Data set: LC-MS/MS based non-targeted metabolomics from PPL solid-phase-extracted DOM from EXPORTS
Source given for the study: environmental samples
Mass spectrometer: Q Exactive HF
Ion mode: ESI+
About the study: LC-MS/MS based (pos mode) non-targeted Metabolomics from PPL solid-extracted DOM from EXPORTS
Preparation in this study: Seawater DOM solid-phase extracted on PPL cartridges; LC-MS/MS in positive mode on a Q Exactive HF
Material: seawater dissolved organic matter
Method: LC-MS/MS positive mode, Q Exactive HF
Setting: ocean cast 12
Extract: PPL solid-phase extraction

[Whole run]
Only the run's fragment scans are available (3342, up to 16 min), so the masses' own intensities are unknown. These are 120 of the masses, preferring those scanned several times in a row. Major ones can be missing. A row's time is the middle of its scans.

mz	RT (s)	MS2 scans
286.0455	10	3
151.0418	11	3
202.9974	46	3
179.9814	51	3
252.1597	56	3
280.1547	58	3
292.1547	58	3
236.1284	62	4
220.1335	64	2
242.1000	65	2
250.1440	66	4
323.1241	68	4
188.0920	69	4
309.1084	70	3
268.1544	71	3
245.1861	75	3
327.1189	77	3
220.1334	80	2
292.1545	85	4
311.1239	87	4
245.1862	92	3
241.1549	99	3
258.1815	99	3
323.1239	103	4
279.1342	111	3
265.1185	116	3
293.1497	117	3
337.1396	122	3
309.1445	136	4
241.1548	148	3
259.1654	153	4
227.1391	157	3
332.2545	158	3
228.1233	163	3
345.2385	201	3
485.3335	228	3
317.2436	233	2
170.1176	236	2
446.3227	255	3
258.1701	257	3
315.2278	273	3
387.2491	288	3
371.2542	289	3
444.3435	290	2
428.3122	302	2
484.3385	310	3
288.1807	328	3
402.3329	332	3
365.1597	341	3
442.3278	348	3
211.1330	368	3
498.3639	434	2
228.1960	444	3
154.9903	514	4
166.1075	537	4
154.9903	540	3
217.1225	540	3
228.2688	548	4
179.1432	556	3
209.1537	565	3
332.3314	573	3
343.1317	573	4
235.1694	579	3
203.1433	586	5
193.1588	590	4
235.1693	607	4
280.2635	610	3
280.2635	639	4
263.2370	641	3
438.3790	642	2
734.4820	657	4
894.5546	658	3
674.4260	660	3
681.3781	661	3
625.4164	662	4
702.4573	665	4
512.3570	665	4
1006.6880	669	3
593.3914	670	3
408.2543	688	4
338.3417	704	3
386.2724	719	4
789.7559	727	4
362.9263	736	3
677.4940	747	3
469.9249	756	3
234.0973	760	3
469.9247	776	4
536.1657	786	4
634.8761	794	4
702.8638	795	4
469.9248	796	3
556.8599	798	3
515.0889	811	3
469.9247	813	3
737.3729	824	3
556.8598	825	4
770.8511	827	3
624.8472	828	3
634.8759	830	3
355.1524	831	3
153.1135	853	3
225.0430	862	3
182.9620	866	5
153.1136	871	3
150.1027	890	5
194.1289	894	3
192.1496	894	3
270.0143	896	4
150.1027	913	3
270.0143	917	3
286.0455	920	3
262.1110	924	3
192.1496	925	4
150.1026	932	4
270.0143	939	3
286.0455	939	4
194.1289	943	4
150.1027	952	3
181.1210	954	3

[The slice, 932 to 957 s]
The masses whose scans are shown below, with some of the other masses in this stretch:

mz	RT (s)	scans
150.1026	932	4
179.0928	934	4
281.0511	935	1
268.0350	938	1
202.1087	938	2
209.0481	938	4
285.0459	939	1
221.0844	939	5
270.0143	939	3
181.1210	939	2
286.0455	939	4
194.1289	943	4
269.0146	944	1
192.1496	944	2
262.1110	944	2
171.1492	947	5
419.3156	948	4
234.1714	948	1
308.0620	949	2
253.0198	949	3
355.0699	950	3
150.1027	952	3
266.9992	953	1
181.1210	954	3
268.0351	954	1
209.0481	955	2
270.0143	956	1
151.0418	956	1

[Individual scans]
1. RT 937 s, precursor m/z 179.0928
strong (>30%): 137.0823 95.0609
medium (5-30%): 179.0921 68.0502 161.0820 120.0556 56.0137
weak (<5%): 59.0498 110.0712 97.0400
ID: Ion formula C8H11N4O+; adduct and structure open. Confidence 1.00.
Assigned peaks:
- 56.0137 = C2H2NO+
- 59.0498 = C3H7O+
- 68.0502 = C4H6N+
- 95.0609 = C5H7N2+ (loss of C3H4N2O)
- 110.0712 = C5H8N3+ (loss of C3H3NO)
- 120.0556 = C6H6N3+ (loss of C2H5NO)
- 137.0823 = C6H9N4+ (loss of C2H2O)
- 161.0820 = C8H9N4+ (loss of H2O)
- 179.0921 = C8H11N4O+ (precursor)

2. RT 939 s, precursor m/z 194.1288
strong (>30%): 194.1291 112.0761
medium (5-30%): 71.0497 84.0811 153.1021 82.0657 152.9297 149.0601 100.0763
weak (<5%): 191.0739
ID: Ion formula C10H16N3O+; adduct and structure open. Confidence 0.99.
Assigned peaks:
- 71.0497 = C4H7O+
- 82.0657 = C5H8N+
- 84.0811 = C5H10N+
- 100.0763 = C5H10NO+ (loss of C5H6N2)
- 112.0761 = C6H10NO+ (loss of C4H6N2)
- 153.1021 = C8H13N2O+ (loss of C2H3N)
- 194.1291 = C10H16N3O+ (precursor)

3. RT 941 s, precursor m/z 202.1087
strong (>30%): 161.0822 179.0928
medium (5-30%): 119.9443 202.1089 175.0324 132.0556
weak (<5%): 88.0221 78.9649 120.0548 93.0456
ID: Ion formula C10H12N5+; adduct and structure open. This scan alone may not settle the call. Confidence 0.98.
Assigned peaks:
- 132.0556 = C7H6N3+ (loss of C3H6N2)
- 161.0822 = C8H9N4+ (loss of C2H3N)
- 202.1089 = C10H12N5+ (precursor)

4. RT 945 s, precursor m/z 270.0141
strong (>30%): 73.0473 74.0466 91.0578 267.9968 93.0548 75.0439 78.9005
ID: Reads as siloxane background ion. This scan alone may not settle the call. Confidence 0.93.

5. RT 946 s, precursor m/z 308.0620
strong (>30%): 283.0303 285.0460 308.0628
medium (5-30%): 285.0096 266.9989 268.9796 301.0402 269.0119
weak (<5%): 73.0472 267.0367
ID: Reads as metal adduct ion. Confidence 0.62.

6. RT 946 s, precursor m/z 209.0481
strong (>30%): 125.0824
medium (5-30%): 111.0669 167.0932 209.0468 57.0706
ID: Small ions: 111.0669 C4H7N4+.

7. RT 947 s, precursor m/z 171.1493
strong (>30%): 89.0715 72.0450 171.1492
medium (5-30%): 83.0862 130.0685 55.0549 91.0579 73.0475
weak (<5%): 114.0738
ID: C9H19N2O+; most likely C9H18N2O as [M+H]+. No structure assigned. Confidence 0.89.
Assigned peaks:
- 55.0549 = C4H7+
- 72.0450 = C3H6NO+ (loss of C6H13N)
- 83.0862 = C6H11+ (loss of C3H8N2O)
- 89.0715 = C3H9N2O+ (loss of C6H10)
- 171.1492 = C9H19N2O+ (precursor)
Structure candidates for C9H18N2O [M+H]+, most likely first:
- 3-Cyclohexyl-1,1-dimethylurea, CN(C)C(=O)NC1CCCCC1 0.14
- other 0.86

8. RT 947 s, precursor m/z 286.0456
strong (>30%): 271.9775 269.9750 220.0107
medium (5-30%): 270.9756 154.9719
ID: Reads as inorganic or metal-containing ion. Confidence 0.80.

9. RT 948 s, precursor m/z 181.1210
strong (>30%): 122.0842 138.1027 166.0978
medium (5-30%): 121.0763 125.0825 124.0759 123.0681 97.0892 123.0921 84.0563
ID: Small ions: 166.0978 C8H12N3O+, 138.1027 C7H12N3+, 125.0825 C5H9N4+, 124.0759 C7H10NO+, 123.0921 C7H11N2+, 121.0763 C7H9N2+, 84.0563 C3H6N3+.

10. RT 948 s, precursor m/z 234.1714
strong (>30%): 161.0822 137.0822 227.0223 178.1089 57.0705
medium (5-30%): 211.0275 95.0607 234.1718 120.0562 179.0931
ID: C12H20N5+; most likely C12H19N5 as [M+H]+. No structure assigned. Confidence 0.75.
Assigned peaks:
- 57.0705 = C4H9+
- 95.0607 = C5H7N2+
- 120.0562 = C6H6N3+
- 137.0822 = C6H9N4+ (loss of C6H11N)
- 161.0822 = C8H9N4+ (loss of C4H11N)
- 178.1089 = C8H12N5+ (loss of C4H8)
- 234.1718 = C12H20N5+ (precursor)

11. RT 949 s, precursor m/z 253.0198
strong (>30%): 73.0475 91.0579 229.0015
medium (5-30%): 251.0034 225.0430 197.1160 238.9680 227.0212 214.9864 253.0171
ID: Likely iron adduct ion: FeC7H17O4S+. Confidence 0.92.

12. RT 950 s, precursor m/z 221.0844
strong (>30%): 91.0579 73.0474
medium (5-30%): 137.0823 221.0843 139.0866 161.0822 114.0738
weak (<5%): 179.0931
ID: Reads as metal adduct ion. Confidence 0.97.

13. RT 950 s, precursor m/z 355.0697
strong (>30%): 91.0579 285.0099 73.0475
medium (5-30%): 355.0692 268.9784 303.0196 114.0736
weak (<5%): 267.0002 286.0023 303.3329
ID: Reads as siloxane background ion. Confidence 0.95.

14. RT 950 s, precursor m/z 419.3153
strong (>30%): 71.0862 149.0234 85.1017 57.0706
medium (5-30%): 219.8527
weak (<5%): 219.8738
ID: C26H43O4+; most likely C26H42O4 as [M+H]+. No structure assigned. Confidence 0.97. Likely class: Benzene and substituted derivatives.
Assigned peaks:
- 57.0706 = C4H9+
- 71.0862 = C5H11+
- 85.1017 = C6H13+
- 149.0234 = C8H5O3+

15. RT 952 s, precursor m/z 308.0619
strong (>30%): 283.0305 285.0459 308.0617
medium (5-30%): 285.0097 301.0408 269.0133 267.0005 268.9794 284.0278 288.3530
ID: Reads as metal adduct ion. Confidence 0.62.

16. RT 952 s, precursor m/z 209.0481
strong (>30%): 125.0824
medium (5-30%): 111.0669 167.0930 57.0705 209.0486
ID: Small ions: 111.0669 C4H7N4+, 57.0705 C4H9+.

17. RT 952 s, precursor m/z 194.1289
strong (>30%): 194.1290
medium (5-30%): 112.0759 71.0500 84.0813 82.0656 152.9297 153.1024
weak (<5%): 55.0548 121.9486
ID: C10H16N3O+; most likely C10H15N3O as [M+H]+. No structure assigned. Confidence 0.71.
Assigned peaks:
- 55.0548 = C4H7+
- 71.0500 = C4H7O+
- 82.0656 = C5H8N+
- 84.0813 = C5H10N+
- 112.0759 = C6H10NO+ (loss of C4H6N2)
- 153.1024 = C8H13N2O+ (loss of C2H3N)
- 194.1290 = C10H16N3O+ (precursor)

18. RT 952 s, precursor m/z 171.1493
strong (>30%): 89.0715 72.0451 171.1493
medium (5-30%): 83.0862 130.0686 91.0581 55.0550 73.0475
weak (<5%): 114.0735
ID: C9H19N2O+; most likely C9H18N2O as [M+H]+. No structure assigned. Confidence 0.89.
Assigned peaks:
- 55.0550 = C4H7+
- 72.0451 = C3H6NO+ (loss of C6H13N)
- 83.0862 = C6H11+ (loss of C3H8N2O)
- 89.0715 = C3H9N2O+ (loss of C6H10)
- 171.1493 = C9H19N2O+ (precursor)
Structure candidates for C9H18N2O [M+H]+, most likely first:
- 3-Cyclohexyl-1,1-dimethylurea, CN(C)C(=O)NC1CCCCC1 0.14
- other 0.86

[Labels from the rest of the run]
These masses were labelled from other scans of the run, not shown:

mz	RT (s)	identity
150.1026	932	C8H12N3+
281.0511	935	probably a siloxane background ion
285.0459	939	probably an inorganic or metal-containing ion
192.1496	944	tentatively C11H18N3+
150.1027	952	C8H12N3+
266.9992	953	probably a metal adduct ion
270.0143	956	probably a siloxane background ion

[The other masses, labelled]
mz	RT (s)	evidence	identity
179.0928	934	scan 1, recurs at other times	C8H11N4O+ (perhaps background, or a peak's tail)
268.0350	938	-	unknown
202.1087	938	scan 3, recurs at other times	probably C10H12N5+ (perhaps background, or a peak's tail)
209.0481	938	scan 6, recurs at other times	unknown (perhaps background, or a peak's tail)
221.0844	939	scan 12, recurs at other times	probably a metal adduct ion (perhaps background, or a peak's tail)
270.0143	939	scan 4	probably a siloxane background ion
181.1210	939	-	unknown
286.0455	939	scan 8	probably an inorganic or metal-containing ion
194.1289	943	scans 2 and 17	probably C10H15N3O [M+H]+
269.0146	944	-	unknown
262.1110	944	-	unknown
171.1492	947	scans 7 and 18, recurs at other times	probably C9H18N2O [M+H]+ (perhaps background, or a peak's tail)
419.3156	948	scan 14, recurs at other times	probably C26H42O4 [M+H]+ (perhaps background, or a peak's tail)
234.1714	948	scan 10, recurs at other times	probably C12H19N5 [M+H]+ (perhaps background, or a peak's tail)
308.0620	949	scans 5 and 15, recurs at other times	probably a metal adduct ion (perhaps background, or a peak's tail)
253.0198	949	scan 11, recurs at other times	probably an iron adduct ion (perhaps background, or a peak's tail)
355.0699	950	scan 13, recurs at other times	probably a siloxane background ion (perhaps background, or a peak's tail)
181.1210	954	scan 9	unknown
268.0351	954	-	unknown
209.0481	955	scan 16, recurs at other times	unknown (perhaps background, or a peak's tail)
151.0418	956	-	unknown